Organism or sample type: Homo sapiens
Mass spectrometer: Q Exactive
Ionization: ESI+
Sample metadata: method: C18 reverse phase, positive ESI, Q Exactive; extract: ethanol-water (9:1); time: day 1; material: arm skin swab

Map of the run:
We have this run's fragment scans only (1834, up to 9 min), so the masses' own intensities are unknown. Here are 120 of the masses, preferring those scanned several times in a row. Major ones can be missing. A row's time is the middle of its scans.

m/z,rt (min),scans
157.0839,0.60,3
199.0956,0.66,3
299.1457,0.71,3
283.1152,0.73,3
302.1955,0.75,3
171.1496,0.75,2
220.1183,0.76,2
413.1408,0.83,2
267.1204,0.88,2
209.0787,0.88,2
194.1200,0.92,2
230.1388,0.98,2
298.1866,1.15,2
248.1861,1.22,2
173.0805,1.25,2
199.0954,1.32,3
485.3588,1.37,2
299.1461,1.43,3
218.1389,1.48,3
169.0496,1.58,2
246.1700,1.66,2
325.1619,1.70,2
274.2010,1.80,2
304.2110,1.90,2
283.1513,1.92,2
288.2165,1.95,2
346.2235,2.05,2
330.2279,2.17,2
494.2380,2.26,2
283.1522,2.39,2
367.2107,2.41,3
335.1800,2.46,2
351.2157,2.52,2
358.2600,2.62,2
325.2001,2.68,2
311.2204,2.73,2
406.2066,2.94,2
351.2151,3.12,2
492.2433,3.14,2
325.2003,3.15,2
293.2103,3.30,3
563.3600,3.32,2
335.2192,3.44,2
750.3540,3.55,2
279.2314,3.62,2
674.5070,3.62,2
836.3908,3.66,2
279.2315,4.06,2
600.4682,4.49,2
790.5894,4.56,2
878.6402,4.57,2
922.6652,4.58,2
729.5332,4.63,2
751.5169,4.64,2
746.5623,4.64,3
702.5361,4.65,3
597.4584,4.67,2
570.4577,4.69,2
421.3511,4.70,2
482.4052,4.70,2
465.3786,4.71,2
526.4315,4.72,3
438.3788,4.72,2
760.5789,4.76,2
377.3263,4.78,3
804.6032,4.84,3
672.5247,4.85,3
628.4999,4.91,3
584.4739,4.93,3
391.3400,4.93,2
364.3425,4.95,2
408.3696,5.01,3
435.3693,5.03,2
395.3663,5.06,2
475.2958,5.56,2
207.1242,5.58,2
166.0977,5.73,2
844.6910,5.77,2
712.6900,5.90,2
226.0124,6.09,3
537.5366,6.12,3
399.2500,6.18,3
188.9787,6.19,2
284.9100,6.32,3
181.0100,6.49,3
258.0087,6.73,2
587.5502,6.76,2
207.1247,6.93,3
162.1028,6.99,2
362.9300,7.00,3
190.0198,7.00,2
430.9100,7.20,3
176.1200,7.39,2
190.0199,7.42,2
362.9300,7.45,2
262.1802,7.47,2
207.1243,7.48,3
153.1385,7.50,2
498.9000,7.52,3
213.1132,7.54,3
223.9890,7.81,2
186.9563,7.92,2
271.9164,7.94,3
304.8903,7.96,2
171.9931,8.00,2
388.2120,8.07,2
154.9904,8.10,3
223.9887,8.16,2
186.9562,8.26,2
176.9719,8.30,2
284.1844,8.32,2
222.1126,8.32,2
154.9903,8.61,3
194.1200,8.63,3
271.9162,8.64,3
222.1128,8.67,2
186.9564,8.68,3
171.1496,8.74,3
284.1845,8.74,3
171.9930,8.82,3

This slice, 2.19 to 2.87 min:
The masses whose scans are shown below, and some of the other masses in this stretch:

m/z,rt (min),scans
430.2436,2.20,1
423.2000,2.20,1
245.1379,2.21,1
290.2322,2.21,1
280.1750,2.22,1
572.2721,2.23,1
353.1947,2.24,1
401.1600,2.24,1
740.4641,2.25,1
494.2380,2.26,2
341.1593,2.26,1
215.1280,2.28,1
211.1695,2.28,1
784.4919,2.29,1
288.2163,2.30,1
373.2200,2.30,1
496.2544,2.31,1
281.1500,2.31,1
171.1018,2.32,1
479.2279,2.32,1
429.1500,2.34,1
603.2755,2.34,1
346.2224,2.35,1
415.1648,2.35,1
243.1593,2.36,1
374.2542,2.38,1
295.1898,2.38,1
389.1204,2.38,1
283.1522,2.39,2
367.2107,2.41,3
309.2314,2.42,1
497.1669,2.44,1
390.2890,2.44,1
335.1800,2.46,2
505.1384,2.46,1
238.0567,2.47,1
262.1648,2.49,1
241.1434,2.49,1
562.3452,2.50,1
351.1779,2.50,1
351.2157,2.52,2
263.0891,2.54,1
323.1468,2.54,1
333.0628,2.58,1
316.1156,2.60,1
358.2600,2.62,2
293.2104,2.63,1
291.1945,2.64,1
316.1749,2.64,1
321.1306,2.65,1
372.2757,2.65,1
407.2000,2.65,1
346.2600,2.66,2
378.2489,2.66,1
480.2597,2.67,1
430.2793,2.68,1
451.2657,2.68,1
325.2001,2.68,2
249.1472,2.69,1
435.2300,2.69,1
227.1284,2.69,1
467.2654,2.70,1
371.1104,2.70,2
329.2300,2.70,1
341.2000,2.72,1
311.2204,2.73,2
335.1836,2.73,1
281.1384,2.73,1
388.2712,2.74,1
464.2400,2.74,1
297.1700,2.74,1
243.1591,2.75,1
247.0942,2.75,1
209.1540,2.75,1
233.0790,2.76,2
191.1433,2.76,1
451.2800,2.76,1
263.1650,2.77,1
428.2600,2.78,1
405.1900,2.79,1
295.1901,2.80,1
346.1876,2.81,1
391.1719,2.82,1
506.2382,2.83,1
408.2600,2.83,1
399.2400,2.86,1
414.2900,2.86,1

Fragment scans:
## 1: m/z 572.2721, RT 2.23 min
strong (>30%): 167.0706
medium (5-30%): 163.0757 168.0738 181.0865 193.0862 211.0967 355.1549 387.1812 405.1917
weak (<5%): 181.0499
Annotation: [M+NH4]+ of C27H38O12; a weak lead is Ssioriside, COc1cc(CC(CO)C(COC2OCC(O)C(O)C2O)Cc2cc(OC)c(O)c(OC)c2)cc(OC)c1O or something close to it. Confidence 0.69.
Assigned peaks: 405.1917 C22H29O7+; 211.0967 C11H15O4+; 193.0862 C11H13O3+; 181.0865 C10H13O3+; 181.0499 C9H9O4+; 167.0706 C9H11O3+; 163.0757 C10H11O2+

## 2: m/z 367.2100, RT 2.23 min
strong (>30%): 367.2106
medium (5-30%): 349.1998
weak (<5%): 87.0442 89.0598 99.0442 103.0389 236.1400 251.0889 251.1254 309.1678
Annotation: [M+Na]+ of C18H32O6; a weak lead is delta14-9-PhytoF, CCC(O)C=CC(O)C1CC(O)C(CCCCCCCC(=O)O)O1 or something close to it. A better scan would help confirm this. Confidence 0.53.
Assigned peaks: 367.2106 C18H32NaO6+ precursor; 349.1998 C18H30NaO5+ (H2O lost); 251.1254 C12H20NaO4+; 251.0889 C11H16NaO5+; 103.0389 C4H7O3+; 99.0442 C5H7O2+; 89.0598 C4H9O2+; 87.0442 C4H7O2+
Candidates for C18H32O6 [M+Na]+, with the chance of each: delta14-9-PhytoF, CCC(O)C=CC(O)C1CC(O)C(CCCCCCCC(=O)O)O1, p=12%; delta10-13-PhytoF, CCC1OC(C(O)C=CC(O)CCCCCCCC(=O)O)CC1O, p=5%; delta14-10-PhytoF, CCC(O)C=CC1OC(C(O)CCCCCCCC(=O)O)CC1O, p=5%; FA 18:2+4O, CCC(O)C1CC(O)C(C=CC(O)CCCCCCCC(=O)O)O1, p=5%; CCC(O)C1CC(O)C(CC=CCC(O)CCCCCC(=O)O)O1, p=4%; none of these, p=69%

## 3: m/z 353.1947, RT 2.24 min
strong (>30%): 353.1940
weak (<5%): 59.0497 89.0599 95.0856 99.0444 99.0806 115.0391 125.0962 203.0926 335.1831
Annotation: Ion formula probably C17H30NaO6+. Confidence 0.77.
Assigned peaks: 353.1940 C17H30NaO6+ precursor; 335.1831 C17H28NaO5+ (H2O lost); 203.0926 C9H15O5+; 125.0962 C8H13O+; 115.0391 C5H7O3+; 99.0806 C6H11O+; 99.0444 C5H7O2+; 95.0856 C7H11+; 89.0599 C4H9O2+; 59.0497 C3H7O+

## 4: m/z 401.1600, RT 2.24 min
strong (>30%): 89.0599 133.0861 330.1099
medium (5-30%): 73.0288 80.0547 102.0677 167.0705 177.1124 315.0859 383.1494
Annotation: Probably not a sample metabolite as such: calcium adduct ion, CaC16H29N2O7+. Confidence 0.58.

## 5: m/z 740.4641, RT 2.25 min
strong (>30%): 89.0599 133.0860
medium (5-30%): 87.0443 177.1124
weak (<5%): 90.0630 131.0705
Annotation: Likely HO-PEG16-OH, OCCOCCOCCOCCOCCOCCOCCOCCOCCOCCOCCOCCOCCOCCOCCOCCO (C32H66O17, [M+NH4]+). Confidence 0.84.
Assigned peaks: 177.1124 C8H17O4+ (piece *CCOCCOCCOCCO); 133.0860 C6H13O3+ (piece *CCOCCOCCO); 131.0705 C6H11O3+; 89.0599 C4H9O2+ (piece *CCOCCO); 87.0443 C4H7O2+
Candidates for C32H66O17 [M+NH4]+, with the chance of each: HO-PEG16-OH, OCCOCCOCCOCCOCCOCCOCCOCCOCCOCCOCCOCCOCCOCCOCCOCCO, p=84%; none of these, p=16%

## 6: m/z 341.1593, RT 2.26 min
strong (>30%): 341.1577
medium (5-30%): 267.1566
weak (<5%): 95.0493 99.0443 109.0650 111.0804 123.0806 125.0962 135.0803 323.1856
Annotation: Ion formula probably C15H26NaO7+. Confidence 0.63.
Assigned peaks: 341.1577 C15H26NaO7+ precursor; 267.1566 C13H24NaO4+ (C2H2O3 lost); 135.0803 C9H11O+; 125.0962 C8H13O+; 123.0806 C8H11O+; 111.0804 C7H11O+; 109.0650 C7H9O+; 99.0443 C5H7O2+; 95.0493 C6H7O+

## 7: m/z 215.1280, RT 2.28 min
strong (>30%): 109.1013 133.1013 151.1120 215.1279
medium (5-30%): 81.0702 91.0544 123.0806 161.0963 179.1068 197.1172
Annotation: A weak lead: FA 11:2;O2, C11H18O4, [M+H]+. Confidence 0.59.
Assigned peaks: 215.1279 C11H19O4+ precursor; 197.1172 C11H17O3+ (H2O lost); 179.1068 C11H15O2+ (2 H2O lost); 161.0963 C11H13O+ (3 H2O lost); 151.1120 C10H15O+ (CH2O2 + H2O lost); 133.1013 C10H13+; 123.0806 C8H11O+ (C3H8O3 lost); 109.1013 C8H13+; 91.0544 C7H7+; 81.0702 C6H9+

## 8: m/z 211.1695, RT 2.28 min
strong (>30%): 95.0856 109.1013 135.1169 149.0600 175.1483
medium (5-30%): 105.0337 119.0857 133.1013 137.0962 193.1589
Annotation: Ion C13H23O2+, likely [M+H]+ of C13H22O2; structure open. Confidence 0.83.
Assigned peaks: 193.1589 C13H21O+ (H2O lost); 175.1483 C13H19+ (2 H2O lost); 137.0962 C9H13O+ (C4H10O lost); 135.1169 C10H15+ (C3H8O2 lost); 133.1013 C10H13+; 109.1013 C8H13+; 95.0856 C7H11+

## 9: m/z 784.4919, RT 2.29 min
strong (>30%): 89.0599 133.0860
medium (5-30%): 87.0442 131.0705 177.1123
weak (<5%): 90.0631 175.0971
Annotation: Likely HO-PEG17-OH, OCCOCCOCCOCCOCCOCCOCCOCCOCCOCCOCCOCCOCCOCCOCCOCCOCCO (C34H70O18, [M+NH4]+). Confidence 0.87. Class: Organooxygen compounds.
Assigned peaks: 177.1123 C8H17O4+ (piece *CCOCCOCCOCCO); 133.0860 C6H13O3+ (piece *CCOCCOCCO); 131.0705 C6H11O3+; 89.0599 C4H9O2+ (piece *CCOCCO); 87.0442 C4H7O2+
Candidates for C34H70O18 [M+NH4]+, with the chance of each: HO-PEG17-OH, OCCOCCOCCOCCOCCOCCOCCOCCOCCOCCOCCOCCOCCOCCOCCOCCOCCO, p=87%; none of these, p=13%

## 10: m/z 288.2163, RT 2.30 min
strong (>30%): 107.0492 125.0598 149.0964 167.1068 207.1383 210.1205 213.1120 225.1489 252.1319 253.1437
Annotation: Ion formula probably C15H30NO4+. A better scan would help confirm this. Confidence 0.87.
Assigned peaks: 225.1489 C13H21O3+; 207.1383 C13H19O2+; 149.0964 C10H13O+; 125.0598 C7H9O2+; 107.0492 C7H7O+

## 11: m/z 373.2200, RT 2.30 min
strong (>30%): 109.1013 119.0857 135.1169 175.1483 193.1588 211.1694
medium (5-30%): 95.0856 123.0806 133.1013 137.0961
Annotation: Ion C19H33O7+, likely [M+H]+ of C19H32O7; structure open. Confidence 0.98.
Assigned peaks: 211.1694 C13H23O2+; 193.1588 C13H21O+; 175.1483 C13H19+; 137.0961 C9H13O+; 135.1169 C10H15+; 133.1013 C10H13+; 123.0806 C8H11O+; 119.0857 C9H11+; 109.1013 C8H13+; 95.0856 C7H11+
Candidates for C19H32O7 [M+H]+, with the chance of each: CC1=CC(=O)CC(C)(C)C1CCC(C)OC1OC(CO)C(O)C(O)C1O, p=12%; none of these, p=88%

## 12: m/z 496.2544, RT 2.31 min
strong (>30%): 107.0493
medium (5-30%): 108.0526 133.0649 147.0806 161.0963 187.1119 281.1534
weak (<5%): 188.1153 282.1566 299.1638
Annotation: [M+NH4]+ of C25H34O9; a weak lead is OCC1OC(OC(CCc2ccc(O)cc2)CC(O)CCc2ccc(O)cc2)C(O)C(O)C1O or something close to it. Confidence 0.52.
Assigned peaks: 187.1119 C13H15O+; 161.0963 C11H13O+; 147.0806 C10H11O+; 133.0649 C9H9O+; 107.0493 C7H7O+

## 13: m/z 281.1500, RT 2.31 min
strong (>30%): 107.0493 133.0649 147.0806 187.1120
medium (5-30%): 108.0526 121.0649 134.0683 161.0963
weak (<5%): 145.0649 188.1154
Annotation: Candidate ion formulas, none certain: C14H21N2O4+, score 0.74. Top candidate: [M+H]+ of C14H20N2O4. Under C14H21N2O4+: fragments: 187.1120 C13H15O+, 161.0963 C11H13O+, 147.0806 C10H11O+, 145.0649 C10H9O+, 133.0649 C9H9O+, 121.0649 C8H9O+, 107.0493 C7H7O+.

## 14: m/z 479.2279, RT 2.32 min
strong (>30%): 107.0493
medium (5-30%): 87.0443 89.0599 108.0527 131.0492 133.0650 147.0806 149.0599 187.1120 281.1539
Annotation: Elutes with scan 12, and the two masses fit one molecule, C25H34O9, as [M+NH4]+ there and [M+H]+ here. [M+H]+ of C25H34O9; a weak lead is OCC1OC(OC(CCc2ccc(O)cc2)CC(O)CCc2ccc(O)cc2)C(O)C(O)C1O or something close to it. Confidence 0.51.
Assigned peaks: 281.1539 C19H21O2+; 187.1120 C13H15O+; 149.0599 C9H9O2+; 147.0806 C10H11O+; 133.0650 C9H9O+; 131.0492 C9H7O+; 107.0493 C7H7O+; 89.0599 C4H9O2+; 87.0443 C4H7O2+
Candidates for C25H34O9 [M+H]+, with the chance of each: OCC1OC(OC(CCc2ccc(O)cc2)CC(O)CCc2ccc(O)cc2)C(O)C(O)C1O, p=24%; none of these, p=76%

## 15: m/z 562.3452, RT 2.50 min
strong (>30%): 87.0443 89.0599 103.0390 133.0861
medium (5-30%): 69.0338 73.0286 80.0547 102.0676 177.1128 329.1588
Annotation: Ion C24H52NO13+, likely [M+NH4]+ of C24H48O13; structure open. Confidence 0.88.
Assigned peaks: 177.1128 C8H17O4+; 133.0861 C6H13O3+; 103.0390 C4H7O3+; 89.0599 C4H9O2+; 87.0443 C4H7O2+; 73.0286 C3H5O2+; 69.0338 C4H5O+
Candidates for C24H48O13 [M+NH4]+, with the chance of each: COC(=O)CCOCCOCCOCCOCCOCCOCCOCCOCCOCCOCCO, p=40%; O=C(O)CCCOCCOCCOCCOCCOCCOCCOCCOCCOCCOCCO (in silico), p=4%; none of these, p=56%

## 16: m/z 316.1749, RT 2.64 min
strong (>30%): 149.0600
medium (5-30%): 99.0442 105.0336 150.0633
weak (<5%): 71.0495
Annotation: Likely 2-[2-[2-(2-hydroxyethoxy)ethoxy]ethoxy]ethyl benzoate, O=C(OCCOCCOCCOCCO)c1ccccc1 (C15H22O6, [M+NH4]+). Confidence 0.74.
Assigned peaks: 149.0600 C9H9O2+ (piece *CCOC(=O)c1ccccc1); 105.0336 C7H5O+ benzoyl; 99.0442 C5H7O2+; 71.0495 C4H7O+
Candidates for C15H22O6 [M+NH4]+, with the chance of each: 2-[2-[2-(2-hydroxyethoxy)ethoxy]ethoxy]ethyl benzoate, O=C(OCCOCCOCCOCCO)c1ccccc1, p=74%; none of these, p=26%

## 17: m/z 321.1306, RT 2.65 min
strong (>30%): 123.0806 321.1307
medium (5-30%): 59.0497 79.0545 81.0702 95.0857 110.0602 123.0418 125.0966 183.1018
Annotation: Comes out with scan 16, and the two masses fit one molecule, C15H22O6, as [M+NH4]+ there and [M+Na]+ here. So this ion is probably C15H22NaO6+.
Assigned peaks: 321.1307 C15H22NaO6+ precursor; 183.1018 C10H15O3+; 125.0966 C8H13O+; 123.0806 C8H11O+; 123.0418 C5H8NaO2+; 95.0857 C7H11+; 81.0702 C6H9+; 79.0545 C6H7+; 59.0497 C3H7O+

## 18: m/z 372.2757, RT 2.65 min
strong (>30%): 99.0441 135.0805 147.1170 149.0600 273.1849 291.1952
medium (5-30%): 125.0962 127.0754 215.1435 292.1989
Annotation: Ion C20H38NO5+, likely [M+NH4]+ of C20H34O5; structure open. A better scan would help confirm this. Confidence 0.76.
Assigned peaks: 291.1952 C18H27O3+; 273.1849 C18H25O2+; 149.0600 C9H9O2+; 147.1170 C11H15+; 135.0805 C9H11O+; 127.0754 C7H11O2+; 125.0962 C8H13O+; 99.0441 C5H7O2+

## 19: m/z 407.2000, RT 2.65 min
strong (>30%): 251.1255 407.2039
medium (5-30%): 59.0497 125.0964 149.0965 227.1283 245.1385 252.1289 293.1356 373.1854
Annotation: Small ions: 59.0497 C3H7O+. Candidate ion formulas, none certain: C17H31N2O9+, score 0.11.

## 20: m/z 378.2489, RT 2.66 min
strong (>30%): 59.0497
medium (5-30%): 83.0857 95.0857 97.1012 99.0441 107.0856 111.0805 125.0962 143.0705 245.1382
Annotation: Ion C18H36NO7+, likely [M+NH4]+ of C18H32O7; structure open. Confidence 0.85.
Assigned peaks: 245.1382 C12H21O5+; 143.0705 C7H11O3+; 125.0962 C8H13O+; 111.0805 C7H11O+; 107.0856 C8H11+; 99.0441 C5H7O2+; 97.1012 C7H13+; 95.0857 C7H11+; 83.0857 C6H11+; 59.0497 C3H7O+

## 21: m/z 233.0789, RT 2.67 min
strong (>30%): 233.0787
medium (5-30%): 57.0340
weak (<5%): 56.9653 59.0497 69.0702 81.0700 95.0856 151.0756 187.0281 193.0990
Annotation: Ion C11H14NaO4+, likely [M+Na]+ of C11H14O4; structure open. Confidence 0.73.
Assigned peaks: 233.0787 C11H14NaO4+ precursor; 151.0756 C9H11O2+ (C2H3NaO2 lost); 95.0856 C7H11+; 81.0700 C6H9+; 69.0702 C5H9+; 59.0497 C3H7O+; 57.0340 C3H5O+
Candidates for C11H14O4 [M+Na]+, with the chance of each: COc1ccc(CCC(=O)O)cc1OC, p=8%; CC12C(=O)OC(=O)C1(C)C1CCCC2O1, p=3%; none of these, p=89%

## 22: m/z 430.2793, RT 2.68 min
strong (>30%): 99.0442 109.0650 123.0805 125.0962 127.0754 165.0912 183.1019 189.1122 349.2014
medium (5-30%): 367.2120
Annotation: Ion C22H40NO7+, likely [M+NH4]+ of C22H36O7; structure open. A better scan would help confirm this. Confidence 0.83.
Assigned peaks: 367.2120 C20H31O6+; 349.2014 C20H29O5+; 189.1122 C9H17O4+; 183.1019 C10H15O3+; 165.0912 C10H13O2+; 127.0754 C7H11O2+; 125.0962 C8H13O+; 123.0805 C8H11O+; 109.0650 C7H9O+; 99.0442 C5H7O2+

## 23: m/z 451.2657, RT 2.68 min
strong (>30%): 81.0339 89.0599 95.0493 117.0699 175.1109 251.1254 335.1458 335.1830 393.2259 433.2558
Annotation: Neutral losses: H2O to 433.2558. Small ions: 117.0699 C9H9+, 89.0599 C4H9O2+. Candidate ion formulas, none certain: C20H39N2O9+, score 0.42; C23H40NaO7+, score 0.11.

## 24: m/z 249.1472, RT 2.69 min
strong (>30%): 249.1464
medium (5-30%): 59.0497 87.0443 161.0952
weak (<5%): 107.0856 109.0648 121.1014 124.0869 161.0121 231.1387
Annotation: Candidate ion formulas, none certain: C15H21O3+, score 0.75. Under C15H21O3+: assigned ions: 231.1387 C15H19O2+, 161.0952 C11H13O+, 121.1014 C9H13+, 109.0648 C7H9O+, 107.0856 C8H11+, 87.0443 C4H7O2+, 59.0497 C3H7O+.

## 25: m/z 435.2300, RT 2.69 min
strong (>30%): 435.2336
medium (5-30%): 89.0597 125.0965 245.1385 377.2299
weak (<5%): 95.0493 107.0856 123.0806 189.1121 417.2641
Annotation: Ion formula C26H36KO3+; adduct and structure open. This ion alone may not settle the call. Confidence 0.91.
Assigned peaks: 435.2336 C26H36KO3+ precursor; 125.0965 C8H13O+; 123.0806 C8H11O+; 107.0856 C8H11+; 95.0493 C6H7O+

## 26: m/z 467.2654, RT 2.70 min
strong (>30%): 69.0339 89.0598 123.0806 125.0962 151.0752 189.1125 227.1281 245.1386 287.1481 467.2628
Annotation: Candidate ion formulas, none certain: C25H39O8+, score 0.54. Under C25H39O8+: assigned product ions: 287.1481 C14H23O6+, 245.1386 C12H21O5+, 227.1281 C12H19O4+, 189.1125 C9H17O4+, 151.0752 C9H11O2+, 125.0962 C8H13O+, 123.0806 C8H11O+, 89.0598 C4H9O2+, 69.0339 C4H5O+.

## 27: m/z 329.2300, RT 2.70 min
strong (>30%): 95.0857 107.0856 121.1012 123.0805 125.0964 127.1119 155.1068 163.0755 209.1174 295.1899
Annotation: Ion C18H33O5+, likely [M+H]+ of C18H32O5; structure open. A better scan would help confirm this. Confidence 0.75.
Assigned peaks: 295.1899 C17H27O4+; 163.0755 C10H11O2+; 155.1068 C9H15O2+; 127.1119 C8H15O+; 125.0964 C8H13O+; 123.0805 C8H11O+; 121.1012 C9H13+; 107.0856 C8H11+; 95.0857 C7H11+

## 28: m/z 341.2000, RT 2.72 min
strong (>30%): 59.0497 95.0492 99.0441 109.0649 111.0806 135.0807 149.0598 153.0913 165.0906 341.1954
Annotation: Small ions: 59.0497 C3H7O+.

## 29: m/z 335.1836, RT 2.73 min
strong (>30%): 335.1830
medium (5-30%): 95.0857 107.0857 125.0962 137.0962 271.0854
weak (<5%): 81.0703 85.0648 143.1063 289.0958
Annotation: Ion formula probably C17H28NaO5+. A better scan would help confirm this. Confidence 0.77.
Assigned peaks: 335.1830 C17H28NaO5+ precursor; 143.1063 C8H15O2+; 137.0962 C9H13O+; 125.0962 C8H13O+; 107.0857 C8H11+; 95.0857 C7H11+; 85.0648 C5H9O+; 81.0703 C6H9+

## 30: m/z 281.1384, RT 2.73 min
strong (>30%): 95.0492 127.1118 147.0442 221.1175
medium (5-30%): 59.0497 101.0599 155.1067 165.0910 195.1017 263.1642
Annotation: Ion C15H21O5+, likely [M+H]+ of C15H20O5; structure open. Confidence 0.75.
Assigned peaks: 221.1175 C13H17O3+ (C2H4O2 lost); 195.1017 C11H15O3+ (C4H6O2 lost); 165.0910 C10H13O2+; 155.1067 C9H15O2+; 147.0442 C9H7O2+; 127.1118 C8H15O+; 101.0599 C5H9O2+; 95.0492 C6H7O+; 59.0497 C3H7O+
Candidates for C15H20O5 [M+H]+, with the chance of each: Phaseic acid, CC(C=CC1(O)C2(C)COC1(C)CC(=O)C2)=CC(=O)O, p=31%; none of these, p=69%

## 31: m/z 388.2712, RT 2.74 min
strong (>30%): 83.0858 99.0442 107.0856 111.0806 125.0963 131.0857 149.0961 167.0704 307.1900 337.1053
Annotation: Ion formula probably C20H38NO6+. This ion alone may not settle the call. Confidence 0.83.
Assigned peaks: 307.1900 C18H27O4+; 167.0704 C9H11O3+; 149.0961 C10H13O+; 131.0857 C10H11+; 125.0963 C8H13O+; 111.0806 C7H11O+; 107.0856 C8H11+; 99.0442 C5H7O2+; 83.0858 C6H11+

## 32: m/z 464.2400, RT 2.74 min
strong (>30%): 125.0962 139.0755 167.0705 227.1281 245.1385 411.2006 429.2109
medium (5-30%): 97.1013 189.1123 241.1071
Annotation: Small ions: 97.1013 C7H13+.

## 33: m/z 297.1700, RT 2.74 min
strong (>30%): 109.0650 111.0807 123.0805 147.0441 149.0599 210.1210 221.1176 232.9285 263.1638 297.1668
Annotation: No annotation.

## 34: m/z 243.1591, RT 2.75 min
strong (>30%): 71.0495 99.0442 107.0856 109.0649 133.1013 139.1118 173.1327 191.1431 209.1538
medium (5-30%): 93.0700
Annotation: Ion C13H23O4+, likely [M+H]+ of C13H22O4; structure open. Confidence 0.90.
Assigned peaks: 139.1118 C9H15O+; 133.1013 C10H13+; 109.0649 C7H9O+; 107.0856 C8H11+; 99.0442 C5H7O2+; 93.0700 C7H9+; 71.0495 C4H7O+

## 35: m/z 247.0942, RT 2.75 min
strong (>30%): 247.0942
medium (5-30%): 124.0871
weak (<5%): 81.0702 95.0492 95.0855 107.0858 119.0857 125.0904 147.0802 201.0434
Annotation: Ion formula probably C12H16NaO4+. Confidence 0.63.
Assigned peaks: 247.0942 C12H16NaO4+ precursor; 147.0802 C10H11O+; 119.0857 C9H11+; 107.0858 C8H11+; 95.0855 C7H11+; 95.0492 C6H7O+; 81.0702 C6H9+

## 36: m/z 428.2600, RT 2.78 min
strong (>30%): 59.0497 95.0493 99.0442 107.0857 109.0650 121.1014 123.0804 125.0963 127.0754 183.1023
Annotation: Small ions: 121.1014 C9H13+, 107.0857 C8H11+, 59.0497 C3H7O+. Candidate ion formulas, none certain: C29H34NO2+, score 0.23.

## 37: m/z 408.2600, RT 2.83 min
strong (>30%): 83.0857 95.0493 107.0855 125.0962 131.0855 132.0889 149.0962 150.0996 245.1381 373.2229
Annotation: Ion formula probably C19H38NO8+.
Assigned peaks: 373.2229 C19H33O7+ (H2O + NH3 lost); 245.1381 C12H21O5+; 149.0962 C10H13O+; 131.0855 C10H11+; 125.0962 C8H13O+; 107.0855 C8H11+; 95.0493 C6H7O+; 83.0857 C6H11+

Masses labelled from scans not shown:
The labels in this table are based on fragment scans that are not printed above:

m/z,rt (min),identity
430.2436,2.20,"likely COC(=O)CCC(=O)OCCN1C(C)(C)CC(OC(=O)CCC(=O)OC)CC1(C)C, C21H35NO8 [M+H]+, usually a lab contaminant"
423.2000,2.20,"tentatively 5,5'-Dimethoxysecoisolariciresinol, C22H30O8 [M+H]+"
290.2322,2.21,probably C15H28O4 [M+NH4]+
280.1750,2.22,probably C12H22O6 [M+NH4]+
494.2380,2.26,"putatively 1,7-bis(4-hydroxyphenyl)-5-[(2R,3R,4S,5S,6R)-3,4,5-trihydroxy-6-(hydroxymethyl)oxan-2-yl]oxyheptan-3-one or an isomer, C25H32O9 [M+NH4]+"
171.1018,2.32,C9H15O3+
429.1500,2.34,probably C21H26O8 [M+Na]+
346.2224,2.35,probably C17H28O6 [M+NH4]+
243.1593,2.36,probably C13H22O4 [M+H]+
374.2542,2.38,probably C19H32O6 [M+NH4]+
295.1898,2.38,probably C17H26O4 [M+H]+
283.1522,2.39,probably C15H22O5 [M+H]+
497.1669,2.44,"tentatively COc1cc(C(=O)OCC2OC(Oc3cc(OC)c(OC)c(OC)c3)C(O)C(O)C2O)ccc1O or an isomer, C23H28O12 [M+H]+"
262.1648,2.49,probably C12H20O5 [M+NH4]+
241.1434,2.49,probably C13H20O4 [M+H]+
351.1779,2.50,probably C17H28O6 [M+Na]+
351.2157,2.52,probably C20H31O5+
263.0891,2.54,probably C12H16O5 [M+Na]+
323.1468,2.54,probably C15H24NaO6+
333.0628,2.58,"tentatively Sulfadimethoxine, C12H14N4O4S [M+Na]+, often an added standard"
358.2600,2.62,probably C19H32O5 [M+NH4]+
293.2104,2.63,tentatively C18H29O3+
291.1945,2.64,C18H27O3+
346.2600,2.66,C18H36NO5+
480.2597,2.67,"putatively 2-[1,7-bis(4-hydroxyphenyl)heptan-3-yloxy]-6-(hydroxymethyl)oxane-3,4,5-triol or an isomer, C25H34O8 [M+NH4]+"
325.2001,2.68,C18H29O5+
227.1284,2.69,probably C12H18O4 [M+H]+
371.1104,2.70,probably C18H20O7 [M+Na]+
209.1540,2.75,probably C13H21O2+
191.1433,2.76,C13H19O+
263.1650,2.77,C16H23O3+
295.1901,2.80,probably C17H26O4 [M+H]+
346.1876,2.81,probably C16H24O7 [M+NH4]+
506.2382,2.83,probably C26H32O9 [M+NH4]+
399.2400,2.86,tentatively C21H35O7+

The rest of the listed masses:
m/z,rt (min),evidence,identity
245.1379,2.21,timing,probably [M+H-H2O]+ of the molecule that gives 280.1750 (C12H22O6)
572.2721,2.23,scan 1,"tentatively Ssioriside or an isomer, C27H38O12 [M+NH4]+"
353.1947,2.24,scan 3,tentatively C17H30NaO6+
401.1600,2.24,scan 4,probably a calcium adduct ion
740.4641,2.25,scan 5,"likely HO-PEG16-OH, C32H66O17 [M+NH4]+, usually a lab contaminant"
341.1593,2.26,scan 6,tentatively C15H26NaO7+
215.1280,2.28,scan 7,"tentatively FA 11:2;O2, C11H18O4 [M+H]+"
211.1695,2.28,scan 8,probably C13H22O2 [M+H]+
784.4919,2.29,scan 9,"likely HO-PEG17-OH, C34H70O18 [M+NH4]+, usually a lab contaminant"
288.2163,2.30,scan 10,tentatively C15H30NO4+
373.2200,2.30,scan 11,probably C19H32O7 [M+H]+
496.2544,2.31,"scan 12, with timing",probably [M+NH4]+ of the molecule that gives 479.2279 (C25H34O9)
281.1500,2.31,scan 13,unknown
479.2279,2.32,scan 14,"tentatively OCC1OC(OC(CCc2ccc(O)cc2)CC(O)CCc2ccc(O)cc2)C(O)C(O)C1O or an isomer, C25H34O9 [M+H]+"
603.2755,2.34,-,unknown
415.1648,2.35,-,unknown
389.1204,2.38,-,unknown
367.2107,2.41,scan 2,"tentatively delta14-9-PhytoF or an isomer, C18H32O6 [M+Na]+"
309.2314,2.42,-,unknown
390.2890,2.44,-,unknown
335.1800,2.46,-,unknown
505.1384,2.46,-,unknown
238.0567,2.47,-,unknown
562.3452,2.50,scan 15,probably C24H48O13 [M+NH4]+
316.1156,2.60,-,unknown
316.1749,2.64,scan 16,"likely 2-[2-[2-(2-hydroxyethoxy)ethoxy]ethoxy]ethyl benzoate, C15H22O6 [M+NH4]+, usually a lab contaminant"
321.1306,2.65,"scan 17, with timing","probably [M+Na]+ of the molecule that gives 316.1749 (C15H22O6), usually a lab contaminant"
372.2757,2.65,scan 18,probably C20H34O5 [M+NH4]+
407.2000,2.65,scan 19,unknown
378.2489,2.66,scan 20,probably C18H32O7 [M+NH4]+
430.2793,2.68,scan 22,probably C22H36O7 [M+NH4]+
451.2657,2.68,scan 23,unknown
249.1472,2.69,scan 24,unknown
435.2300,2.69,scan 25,probably C26H36KO3+
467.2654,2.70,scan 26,unknown
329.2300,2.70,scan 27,probably C18H32O5 [M+H]+
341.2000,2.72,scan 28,unknown
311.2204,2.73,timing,probably [M+H-H2O]+ of the molecule that gives 329.2300 (C18H32O5)
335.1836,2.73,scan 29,tentatively C17H28NaO5+
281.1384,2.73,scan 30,probably C15H20O5 [M+H]+
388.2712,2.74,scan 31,tentatively C20H38NO6+
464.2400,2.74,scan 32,unknown
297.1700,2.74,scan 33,unknown
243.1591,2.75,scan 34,probably C13H22O4 [M+H]+
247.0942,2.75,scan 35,tentatively C12H16NaO4+
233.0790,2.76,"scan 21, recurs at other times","probably C11H14O4 [M+Na]+ (perhaps background, or a peak's tail)"
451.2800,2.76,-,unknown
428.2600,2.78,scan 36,unknown
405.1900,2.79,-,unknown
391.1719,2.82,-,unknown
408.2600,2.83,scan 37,tentatively C19H38NO8+
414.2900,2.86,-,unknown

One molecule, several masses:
- At 2.22 min, 2 masses probably come from one molecule, C12H22O6: 280.1750 [M+NH4]+ and 245.1379 [M+H-H2O]+.
- At 2.32 min, 2 masses probably come from one molecule, tentatively OCC1OC(OC(CCc2ccc(O)cc2)CC(O)CCc2ccc(O)cc2)C(O)C(O)C1O or an isomer (C25H34O9): 479.2279 [M+H]+ and 496.2544 [M+NH4]+.
- At 2.64 min, 2 masses probably come from one molecule, likely 2-[2-[2-(2-hydroxyethoxy)ethoxy]ethoxy]ethyl benzoate (C15H22O6), usually a lab contaminant: 316.1749 [M+NH4]+ and 321.1306 [M+Na]+.
- At 2.70 min, 2 masses probably come from one molecule, C18H32O5: 329.2300 [M+H]+ and 311.2204 [M+H-H2O]+.